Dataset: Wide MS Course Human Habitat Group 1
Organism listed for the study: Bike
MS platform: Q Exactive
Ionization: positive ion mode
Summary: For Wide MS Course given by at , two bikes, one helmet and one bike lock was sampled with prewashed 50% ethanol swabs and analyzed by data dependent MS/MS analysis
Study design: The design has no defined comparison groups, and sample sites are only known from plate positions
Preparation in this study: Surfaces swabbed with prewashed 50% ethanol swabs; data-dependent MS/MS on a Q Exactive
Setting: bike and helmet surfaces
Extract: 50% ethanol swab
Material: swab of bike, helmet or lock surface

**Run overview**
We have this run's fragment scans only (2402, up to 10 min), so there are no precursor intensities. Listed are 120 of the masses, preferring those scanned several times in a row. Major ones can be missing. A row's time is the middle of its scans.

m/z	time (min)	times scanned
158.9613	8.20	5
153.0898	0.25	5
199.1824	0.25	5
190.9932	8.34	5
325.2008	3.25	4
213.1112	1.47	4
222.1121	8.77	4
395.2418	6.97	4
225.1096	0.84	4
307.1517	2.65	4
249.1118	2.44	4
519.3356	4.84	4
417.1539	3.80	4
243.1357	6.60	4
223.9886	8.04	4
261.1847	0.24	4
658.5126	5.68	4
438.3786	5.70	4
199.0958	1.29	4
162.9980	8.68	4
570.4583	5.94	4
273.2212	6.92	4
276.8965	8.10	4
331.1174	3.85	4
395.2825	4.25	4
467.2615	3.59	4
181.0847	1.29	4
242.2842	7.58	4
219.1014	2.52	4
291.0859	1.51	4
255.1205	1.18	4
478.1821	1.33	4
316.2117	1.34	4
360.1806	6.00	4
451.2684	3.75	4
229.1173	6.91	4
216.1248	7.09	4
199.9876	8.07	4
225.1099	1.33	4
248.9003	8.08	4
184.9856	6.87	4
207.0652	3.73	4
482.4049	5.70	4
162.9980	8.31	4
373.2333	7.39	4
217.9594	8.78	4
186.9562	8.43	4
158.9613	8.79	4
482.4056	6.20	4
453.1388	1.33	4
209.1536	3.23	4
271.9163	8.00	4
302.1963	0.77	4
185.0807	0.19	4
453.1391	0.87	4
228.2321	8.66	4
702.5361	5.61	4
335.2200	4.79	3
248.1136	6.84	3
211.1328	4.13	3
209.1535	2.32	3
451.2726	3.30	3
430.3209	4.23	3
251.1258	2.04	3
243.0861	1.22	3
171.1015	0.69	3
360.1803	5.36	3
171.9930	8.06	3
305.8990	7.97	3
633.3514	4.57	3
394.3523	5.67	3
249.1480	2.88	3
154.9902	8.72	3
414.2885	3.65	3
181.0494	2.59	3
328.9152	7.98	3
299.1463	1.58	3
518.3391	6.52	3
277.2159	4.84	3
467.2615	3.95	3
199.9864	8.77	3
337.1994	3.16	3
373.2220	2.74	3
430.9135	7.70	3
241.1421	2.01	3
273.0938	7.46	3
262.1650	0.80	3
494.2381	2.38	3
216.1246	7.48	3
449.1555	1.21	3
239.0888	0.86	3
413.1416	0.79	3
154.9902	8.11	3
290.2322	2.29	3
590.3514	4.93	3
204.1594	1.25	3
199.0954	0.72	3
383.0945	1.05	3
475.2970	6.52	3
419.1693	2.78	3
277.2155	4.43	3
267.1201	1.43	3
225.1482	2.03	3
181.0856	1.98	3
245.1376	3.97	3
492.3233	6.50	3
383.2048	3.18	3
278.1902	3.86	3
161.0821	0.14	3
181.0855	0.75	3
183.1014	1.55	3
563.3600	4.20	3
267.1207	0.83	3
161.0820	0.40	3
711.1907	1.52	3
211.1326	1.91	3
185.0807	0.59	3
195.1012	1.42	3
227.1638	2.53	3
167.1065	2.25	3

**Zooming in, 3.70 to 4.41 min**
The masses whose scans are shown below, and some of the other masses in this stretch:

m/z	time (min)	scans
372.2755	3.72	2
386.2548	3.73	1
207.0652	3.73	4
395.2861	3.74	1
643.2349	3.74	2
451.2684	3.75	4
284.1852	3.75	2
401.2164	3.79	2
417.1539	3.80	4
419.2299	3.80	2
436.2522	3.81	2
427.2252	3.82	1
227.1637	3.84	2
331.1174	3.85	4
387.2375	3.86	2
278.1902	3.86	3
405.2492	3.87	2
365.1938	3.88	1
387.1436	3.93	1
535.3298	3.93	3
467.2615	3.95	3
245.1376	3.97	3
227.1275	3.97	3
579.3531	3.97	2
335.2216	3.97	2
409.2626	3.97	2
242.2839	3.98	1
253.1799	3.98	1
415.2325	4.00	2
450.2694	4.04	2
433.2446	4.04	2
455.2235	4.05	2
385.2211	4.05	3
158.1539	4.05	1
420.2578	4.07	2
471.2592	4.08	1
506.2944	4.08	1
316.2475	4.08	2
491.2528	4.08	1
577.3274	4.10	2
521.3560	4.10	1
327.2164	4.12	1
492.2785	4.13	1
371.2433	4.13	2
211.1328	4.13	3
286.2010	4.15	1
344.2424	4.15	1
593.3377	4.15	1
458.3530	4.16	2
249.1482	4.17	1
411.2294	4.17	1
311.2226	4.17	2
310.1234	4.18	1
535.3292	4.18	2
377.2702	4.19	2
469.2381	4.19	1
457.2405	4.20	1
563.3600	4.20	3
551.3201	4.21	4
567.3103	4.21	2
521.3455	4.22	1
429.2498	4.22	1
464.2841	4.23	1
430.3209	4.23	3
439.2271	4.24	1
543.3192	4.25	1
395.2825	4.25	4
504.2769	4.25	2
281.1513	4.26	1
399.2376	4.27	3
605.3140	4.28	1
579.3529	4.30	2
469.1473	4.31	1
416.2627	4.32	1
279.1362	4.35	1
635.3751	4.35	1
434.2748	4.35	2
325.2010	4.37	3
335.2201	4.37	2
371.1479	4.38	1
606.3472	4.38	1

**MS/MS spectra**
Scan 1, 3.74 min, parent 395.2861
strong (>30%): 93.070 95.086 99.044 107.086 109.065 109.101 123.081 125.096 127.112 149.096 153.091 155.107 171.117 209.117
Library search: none. Formula: undetermined. Low-mass fragments fit 171.117 C13H15+, 155.107 C9H15O2+, 127.112 C8H15O+, 109.101 C8H13+, 109.065 C7H9O+, 107.086 C8H11+, 99.044 C5H7O2+, 95.086 C7H11+, 93.070 C7H9+.

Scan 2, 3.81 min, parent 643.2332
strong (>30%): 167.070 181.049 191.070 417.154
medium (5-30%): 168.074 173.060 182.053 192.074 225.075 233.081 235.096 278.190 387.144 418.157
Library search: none. Ranked ion formulas (unconfirmed): C28H39N2O15+, score 0.11.

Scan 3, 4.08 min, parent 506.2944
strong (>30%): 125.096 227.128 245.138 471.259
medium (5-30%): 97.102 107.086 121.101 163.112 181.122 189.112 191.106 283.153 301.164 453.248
Tentative composition C24H44NO10+. Confidence 0.88.
Peak formulas, by exact mass:
- 97.102 C7H13+
- 107.086 C8H11+
- 163.112 C11H15O+
- 181.122 C11H17O2+
- 189.112 C9H17O4+
- 191.106 C12H15O2+
- 227.128 C12H19O4+
- 245.138 C12H21O5+
- 283.153 C15H23O5+
- 301.164 C15H25O6+
- 453.248 C24H37O8+ (2 H2O + NH3 lost)
- 471.259 C24H39O9+ (H2O + NH3 lost)

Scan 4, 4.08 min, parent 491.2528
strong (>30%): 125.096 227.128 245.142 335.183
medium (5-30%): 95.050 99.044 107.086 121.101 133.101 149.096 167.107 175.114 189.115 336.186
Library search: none. Formula: undetermined. Low-mass fragments fit 107.086 C8H11+, 99.044 C5H7O2+, 95.050 C6H7O+.

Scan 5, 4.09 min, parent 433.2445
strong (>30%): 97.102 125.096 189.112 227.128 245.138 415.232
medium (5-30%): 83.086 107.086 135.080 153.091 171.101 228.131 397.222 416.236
Probably not a sample metabolite as such: magnesium adduct ion, MgC18H39N3O5S+. Confidence 0.54.

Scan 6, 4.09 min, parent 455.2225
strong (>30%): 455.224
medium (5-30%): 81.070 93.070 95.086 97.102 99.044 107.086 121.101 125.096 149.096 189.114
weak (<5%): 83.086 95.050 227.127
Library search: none. Ranked ion formulas (unconfirmed): C18H35N2O11+, score 0.22; C30H31O4+, score 0.09. Low-mass fragments fit 107.086 C8H11+, 99.044 C5H7O2+, 97.102 C7H13+, 95.086 C7H11+, 95.050 C6H7O+, 93.070 C7H9+, 83.086 C6H11+, 81.070 C6H9+.

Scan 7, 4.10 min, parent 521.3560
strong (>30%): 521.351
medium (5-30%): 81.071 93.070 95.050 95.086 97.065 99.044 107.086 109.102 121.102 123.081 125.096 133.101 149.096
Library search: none. Formula: undetermined. Low-mass fragments fit 109.102 C8H13+, 107.086 C8H11+, 99.044 C5H7O2+, 97.065 C6H9O+, 95.086 C7H11+, 95.050 C6H7O+, 93.070 C7H9+.

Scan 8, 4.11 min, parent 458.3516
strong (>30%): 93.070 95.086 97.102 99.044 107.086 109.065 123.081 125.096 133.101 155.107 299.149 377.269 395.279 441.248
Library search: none. Formula: undetermined. Low-mass fragments fit 155.107 C9H15O2+, 109.065 C7H9O+, 107.086 C8H11+, 99.044 C5H7O2+, 97.102 C7H13+, 95.086 C7H11+, 93.070 C7H9+.

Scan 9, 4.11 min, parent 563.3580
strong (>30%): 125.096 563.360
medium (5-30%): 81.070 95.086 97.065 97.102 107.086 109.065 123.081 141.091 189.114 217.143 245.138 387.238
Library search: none. Formula: undetermined. Low-mass fragments fit 141.091 C8H13O2+, 109.065 C7H9O+, 107.086 C8H11+, 97.102 C7H13+, 97.065 C6H9O+, 95.086 C7H11+, 81.070 C6H9+.

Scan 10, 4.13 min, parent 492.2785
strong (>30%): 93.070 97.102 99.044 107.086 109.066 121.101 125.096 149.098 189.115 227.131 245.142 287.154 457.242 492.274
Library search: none. Formula: undetermined. Neutral losses: H2O + NH3 to 457.242. Low-mass fragments fit 107.086 C8H11+, 99.044 C5H7O2+, 97.102 C7H13+, 93.070 C7H9+.

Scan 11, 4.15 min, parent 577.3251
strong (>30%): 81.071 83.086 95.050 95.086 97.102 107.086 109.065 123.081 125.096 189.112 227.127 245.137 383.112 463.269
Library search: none. Ranked ion formulas (unconfirmed): C34H45N2O6+, score 0.08. Low-mass fragments fit 109.065 C7H9O+, 107.086 C8H11+, 97.102 C7H13+, 95.086 C7H11+, 95.050 C6H7O+.

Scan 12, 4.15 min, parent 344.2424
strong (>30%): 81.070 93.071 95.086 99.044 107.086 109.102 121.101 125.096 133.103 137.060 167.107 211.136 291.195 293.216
Tentative composition C18H34NO5+. Confidence 0.81.
Peak formulas, by exact mass:
- 81.070 C6H9+
- 95.086 C7H11+
- 99.044 C5H7O2+
- 107.086 C8H11+
- 109.102 C8H13+
- 137.060 C8H9O2+
- 167.107 C10H15O2+
- 211.136 C15H17N+•
- 291.195 C18H27O3+ (2 H2O + NH3 lost)

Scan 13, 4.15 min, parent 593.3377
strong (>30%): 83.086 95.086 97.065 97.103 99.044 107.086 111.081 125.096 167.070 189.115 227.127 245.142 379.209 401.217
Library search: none. Formula: undetermined. Low-mass fragments fit 111.081 C7H11O+, 107.086 C8H11+, 99.044 C5H7O2+, 97.065 C6H9O+, 95.086 C7H11+.

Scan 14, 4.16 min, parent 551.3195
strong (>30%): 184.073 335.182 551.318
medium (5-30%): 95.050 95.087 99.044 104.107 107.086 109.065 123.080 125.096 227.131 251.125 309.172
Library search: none. Formula: undetermined. Low-mass fragments fit 109.065 C7H9O+, 107.086 C8H11+, 104.107 C5H14NO+, 99.044 C5H7O2+, 95.050 C6H7O+.

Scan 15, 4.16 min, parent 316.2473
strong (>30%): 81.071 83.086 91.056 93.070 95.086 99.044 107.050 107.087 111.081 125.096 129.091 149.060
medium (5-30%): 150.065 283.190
Tentative composition C17H34NO4+. Confidence 0.59.
Peak formulas, by exact mass:
- 81.071 C6H9+
- 83.086 C6H11+
- 93.070 C7H9+
- 95.086 C7H11+
- 99.044 C5H7O2+
- 107.050 C7H7O+
- 111.081 C7H11O+
- 129.091 C7H13O2+
- 149.060 C9H9O2+

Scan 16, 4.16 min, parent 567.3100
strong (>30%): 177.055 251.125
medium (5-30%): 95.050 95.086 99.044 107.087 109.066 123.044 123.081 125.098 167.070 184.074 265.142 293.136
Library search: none. Formula: undetermined. Low-mass fragments fit 123.044 C7H7O2+, 99.044 C5H7O2+, 95.086 C7H11+, 95.050 C6H7O+.

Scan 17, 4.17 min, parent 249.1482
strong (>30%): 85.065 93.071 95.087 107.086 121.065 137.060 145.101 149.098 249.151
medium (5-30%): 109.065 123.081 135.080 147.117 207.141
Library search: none. Formula: undetermined. Low-mass fragments fit 147.117 C11H15+, 145.101 C11H13+, 121.065 C8H9O+, 109.065 C7H9O+, 107.086 C8H11+, 85.065 C5H9O+.

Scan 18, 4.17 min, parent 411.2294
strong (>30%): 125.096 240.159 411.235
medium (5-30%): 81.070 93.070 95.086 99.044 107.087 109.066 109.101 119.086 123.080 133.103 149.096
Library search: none. Formula: undetermined. Low-mass fragments fit 119.086 C9H11+, 109.101 C8H13+, 99.044 C5H7O2+, 95.086 C7H11+, 93.070 C7H9+, 81.070 C6H9+.

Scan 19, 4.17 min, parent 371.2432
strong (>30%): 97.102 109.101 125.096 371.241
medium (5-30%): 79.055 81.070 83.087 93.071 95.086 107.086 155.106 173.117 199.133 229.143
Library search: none. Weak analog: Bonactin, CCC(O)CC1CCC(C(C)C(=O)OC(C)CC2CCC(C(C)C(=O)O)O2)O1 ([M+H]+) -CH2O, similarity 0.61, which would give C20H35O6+. Ranked ion formulas (unconfirmed): C20H35O6+, score 0.88; C21H31N4O2+, score 0.09. Top candidate: [M+H]+ of C20H34O6. Under C20H35O6+: fragment formulas: 229.143 C12H21O4+, 199.133 C11H19O3+, 173.117 C9H17O3+, 155.106 C9H15O2+, 109.101 C8H13+, 107.086 C8H11+, 97.102 C7H13+, 95.086 C7H11+, 81.070 C6H9+, 79.055 C6H7+.

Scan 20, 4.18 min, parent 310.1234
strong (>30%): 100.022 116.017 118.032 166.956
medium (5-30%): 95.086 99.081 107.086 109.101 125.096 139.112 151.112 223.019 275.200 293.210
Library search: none. Formula: undetermined. Low-mass fragments fit 151.112 C10H15O+, 139.112 C9H15O+, 109.101 C8H13+, 107.086 C8H11+, 99.081 C6H11O+, 95.086 C7H11+.

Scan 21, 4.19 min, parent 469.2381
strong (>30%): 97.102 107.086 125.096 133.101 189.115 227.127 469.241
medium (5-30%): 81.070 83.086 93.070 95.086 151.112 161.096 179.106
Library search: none. Ranked ion formulas (unconfirmed): C19H37N2O11+, score 0.39. Low-mass fragments fit 151.112 C10H15O+, 107.086 C8H11+, 97.102 C7H13+, 95.086 C7H11+, 93.070 C7H9+, 83.086 C6H11+, 81.070 C6H9+.

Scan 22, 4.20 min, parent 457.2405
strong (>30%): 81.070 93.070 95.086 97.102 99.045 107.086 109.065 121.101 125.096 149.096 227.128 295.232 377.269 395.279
Tentative composition C21H38NaO9+. This ion alone may not settle the call. Confidence 0.58.
Peak formulas, by exact mass:
- 81.070 C6H9+
- 93.070 C7H9+
- 95.086 C7H11+
- 97.102 C7H13+
- 99.045 C5H7O2+
- 107.086 C8H11+
- 109.065 C7H9O+
- 227.128 C12H19O4+

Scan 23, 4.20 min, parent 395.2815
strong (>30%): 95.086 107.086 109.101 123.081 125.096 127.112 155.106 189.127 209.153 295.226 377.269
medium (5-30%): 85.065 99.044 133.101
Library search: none. Ranked ion formulas (unconfirmed): C22H40N2O2P+, score 0.10; C20H43O5S+, score 0.10. Low-mass fragments fit 155.106 C9H15O2+, 127.112 C8H15O+, 109.101 C8H13+, 107.086 C8H11+, 99.044 C5H7O2+, 95.086 C7H11+, 85.065 C5H9O+.

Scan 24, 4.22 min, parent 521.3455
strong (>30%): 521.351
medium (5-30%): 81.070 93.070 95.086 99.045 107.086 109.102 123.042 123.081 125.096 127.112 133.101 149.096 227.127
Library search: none. Formula: undetermined. Low-mass fragments fit 127.112 C8H15O+, 109.102 C8H13+, 107.086 C8H11+, 99.045 C5H7O2+, 95.086 C7H11+, 93.070 C7H9+.

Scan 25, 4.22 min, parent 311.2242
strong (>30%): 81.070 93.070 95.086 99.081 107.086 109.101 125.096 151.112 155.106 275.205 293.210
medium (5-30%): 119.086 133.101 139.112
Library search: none. Formula: undetermined. Low-mass fragments fit 119.086 C9H11+, 109.101 C8H13+, 107.086 C8H11+, 99.081 C6H11O+, 95.086 C7H11+, 93.070 C7H9+, 81.070 C6H9+.

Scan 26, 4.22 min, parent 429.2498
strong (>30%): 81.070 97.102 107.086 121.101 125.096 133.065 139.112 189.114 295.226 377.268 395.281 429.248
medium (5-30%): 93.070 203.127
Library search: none. Formula: undetermined. Low-mass fragments fit 139.112 C9H15O+, 107.086 C8H11+, 97.102 C7H13+, 93.070 C7H9+, 81.070 C6H9+.

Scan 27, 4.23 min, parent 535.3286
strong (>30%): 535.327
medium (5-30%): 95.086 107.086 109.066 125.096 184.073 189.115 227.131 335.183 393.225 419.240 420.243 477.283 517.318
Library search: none. Formula: undetermined. Neutral losses: H2O to 517.318. Low-mass fragments fit 107.086 C8H11+, 95.086 C7H11+.

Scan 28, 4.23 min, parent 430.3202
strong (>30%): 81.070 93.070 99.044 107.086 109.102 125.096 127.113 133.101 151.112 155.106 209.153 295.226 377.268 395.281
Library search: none. Formula: undetermined. Low-mass fragments fit 155.106 C9H15O2+, 151.112 C10H15O+, 109.102 C8H13+, 107.086 C8H11+, 99.044 C5H7O2+, 93.070 C7H9+, 81.070 C6H9+.

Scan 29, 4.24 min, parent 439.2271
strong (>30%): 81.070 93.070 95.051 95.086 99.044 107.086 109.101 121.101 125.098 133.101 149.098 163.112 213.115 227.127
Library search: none. Formula: undetermined. Low-mass fragments fit 163.112 C11H15O+, 109.101 C8H13+, 107.086 C8H11+, 99.044 C5H7O2+, 95.086 C7H11+, 93.070 C7H9+, 81.070 C6H9+.

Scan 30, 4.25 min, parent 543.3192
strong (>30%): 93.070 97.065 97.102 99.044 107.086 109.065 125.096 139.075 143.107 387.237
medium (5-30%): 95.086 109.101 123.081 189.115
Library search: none. Ranked ion formulas (unconfirmed): C27H48N2O7P+, score 0.56. Top candidate: [M+H]+ of C27H47N2O7P. Under C27H48N2O7P+: fragments: 143.107 C8H15O2+, 139.075 C8H11O2+, 109.101 C8H13+, 109.065 C7H9O+, 107.086 C8H11+, 99.044 C5H7O2+, 97.102 C7H13+, 97.065 C6H9O+, 95.086 C7H11+, 93.070 C7H9+.

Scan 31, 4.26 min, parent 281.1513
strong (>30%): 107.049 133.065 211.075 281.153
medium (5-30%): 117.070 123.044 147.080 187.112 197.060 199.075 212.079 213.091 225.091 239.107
The ion is C17H22NaO2+. This ion alone may not settle the call.

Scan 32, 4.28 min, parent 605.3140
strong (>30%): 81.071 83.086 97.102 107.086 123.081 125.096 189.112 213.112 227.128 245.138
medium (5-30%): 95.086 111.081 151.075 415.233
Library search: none. Formula: undetermined. Low-mass fragments fit 151.075 C9H11O2+, 111.081 C7H11O+, 107.086 C8H11+, 97.102 C7H13+, 95.086 C7H11+, 83.086 C6H11+.

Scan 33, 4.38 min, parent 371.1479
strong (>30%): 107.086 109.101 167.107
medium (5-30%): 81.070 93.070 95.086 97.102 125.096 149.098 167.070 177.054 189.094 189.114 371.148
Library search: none. Ranked ion formulas (unconfirmed): C21H23O6+, score 0.62. Under C21H23O6+: assigned product ions: 177.054 C10H9O3+, 167.107 C10H15O2+, 167.070 C9H11O3+, 109.101 C8H13+, 107.086 C8H11+, 97.102 C7H13+, 95.086 C7H11+, 93.070 C7H9+, 81.070 C6H9+.

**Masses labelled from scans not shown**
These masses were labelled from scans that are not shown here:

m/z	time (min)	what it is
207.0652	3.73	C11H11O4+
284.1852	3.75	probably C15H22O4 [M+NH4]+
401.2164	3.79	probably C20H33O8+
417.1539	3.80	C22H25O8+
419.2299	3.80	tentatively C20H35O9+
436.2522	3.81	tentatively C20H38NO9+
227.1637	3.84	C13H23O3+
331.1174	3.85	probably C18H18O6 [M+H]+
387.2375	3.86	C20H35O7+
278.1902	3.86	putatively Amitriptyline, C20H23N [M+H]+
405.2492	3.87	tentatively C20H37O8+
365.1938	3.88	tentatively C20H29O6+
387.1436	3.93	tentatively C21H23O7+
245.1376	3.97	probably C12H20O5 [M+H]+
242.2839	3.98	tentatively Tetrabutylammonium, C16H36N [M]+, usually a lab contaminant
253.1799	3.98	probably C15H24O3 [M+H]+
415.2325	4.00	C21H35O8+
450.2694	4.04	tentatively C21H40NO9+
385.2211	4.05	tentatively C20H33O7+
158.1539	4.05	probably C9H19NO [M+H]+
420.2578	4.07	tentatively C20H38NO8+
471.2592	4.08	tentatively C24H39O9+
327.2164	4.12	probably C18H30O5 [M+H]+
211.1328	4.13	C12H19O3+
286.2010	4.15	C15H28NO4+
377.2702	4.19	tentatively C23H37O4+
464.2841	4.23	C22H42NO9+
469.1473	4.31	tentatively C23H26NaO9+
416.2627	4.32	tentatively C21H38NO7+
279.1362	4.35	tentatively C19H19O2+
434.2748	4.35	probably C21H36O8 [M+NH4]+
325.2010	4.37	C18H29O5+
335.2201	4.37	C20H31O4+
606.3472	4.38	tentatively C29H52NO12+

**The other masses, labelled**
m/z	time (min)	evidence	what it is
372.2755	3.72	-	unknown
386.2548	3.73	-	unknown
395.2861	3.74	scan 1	unknown
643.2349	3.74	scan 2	unknown
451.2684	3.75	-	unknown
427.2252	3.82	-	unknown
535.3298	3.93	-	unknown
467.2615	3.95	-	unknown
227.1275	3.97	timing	probably [M+H-H2O]+ of the molecule that gives 245.1376 (C12H20O5)
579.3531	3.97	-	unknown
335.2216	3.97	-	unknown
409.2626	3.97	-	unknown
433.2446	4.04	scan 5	probably a magnesium adduct ion
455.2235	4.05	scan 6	unknown
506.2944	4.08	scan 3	tentatively C24H44NO10+
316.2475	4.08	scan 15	tentatively C17H34NO4+
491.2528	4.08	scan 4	unknown
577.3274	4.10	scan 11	unknown
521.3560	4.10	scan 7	unknown
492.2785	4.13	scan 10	unknown
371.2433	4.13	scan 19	unknown
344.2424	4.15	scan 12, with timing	probably [M+NH4]+ of the molecule that gives 327.2164 (C18H30O5)
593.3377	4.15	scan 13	unknown
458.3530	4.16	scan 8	unknown
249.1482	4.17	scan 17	unknown
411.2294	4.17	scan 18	unknown
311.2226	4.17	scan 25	unknown
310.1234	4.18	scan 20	unknown
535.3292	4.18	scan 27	unknown
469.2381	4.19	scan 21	unknown
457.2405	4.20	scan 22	tentatively C21H38NaO9+
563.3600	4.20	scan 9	unknown
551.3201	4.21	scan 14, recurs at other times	unknown (perhaps background, or a peak's tail)
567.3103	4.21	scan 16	unknown
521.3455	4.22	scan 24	unknown
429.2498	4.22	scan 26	unknown
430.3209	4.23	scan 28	unknown
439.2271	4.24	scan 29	unknown
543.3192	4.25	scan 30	unknown
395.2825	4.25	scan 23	unknown
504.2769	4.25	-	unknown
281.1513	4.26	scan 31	probably C17H22NaO2+
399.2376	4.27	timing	probably [M+H-H2O]+ of the molecule that gives 434.2748 (C21H36O8)
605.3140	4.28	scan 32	unknown
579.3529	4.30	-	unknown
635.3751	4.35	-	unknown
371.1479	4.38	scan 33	unknown

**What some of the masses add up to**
- At 3.97 min, 2 masses probably come from one molecule, C12H20O5: 245.1376 [M+H]+ and 227.1275 [M+H-H2O]+.
- At 4.12 min, 2 masses probably come from one molecule, C18H30O5: 327.2164 [M+H]+ and 344.2424 [M+NH4]+.
- At 4.35 min, 2 masses probably come from one molecule, C21H36O8: 434.2748 [M+NH4]+ and 399.2376 [M+H-H2O]+.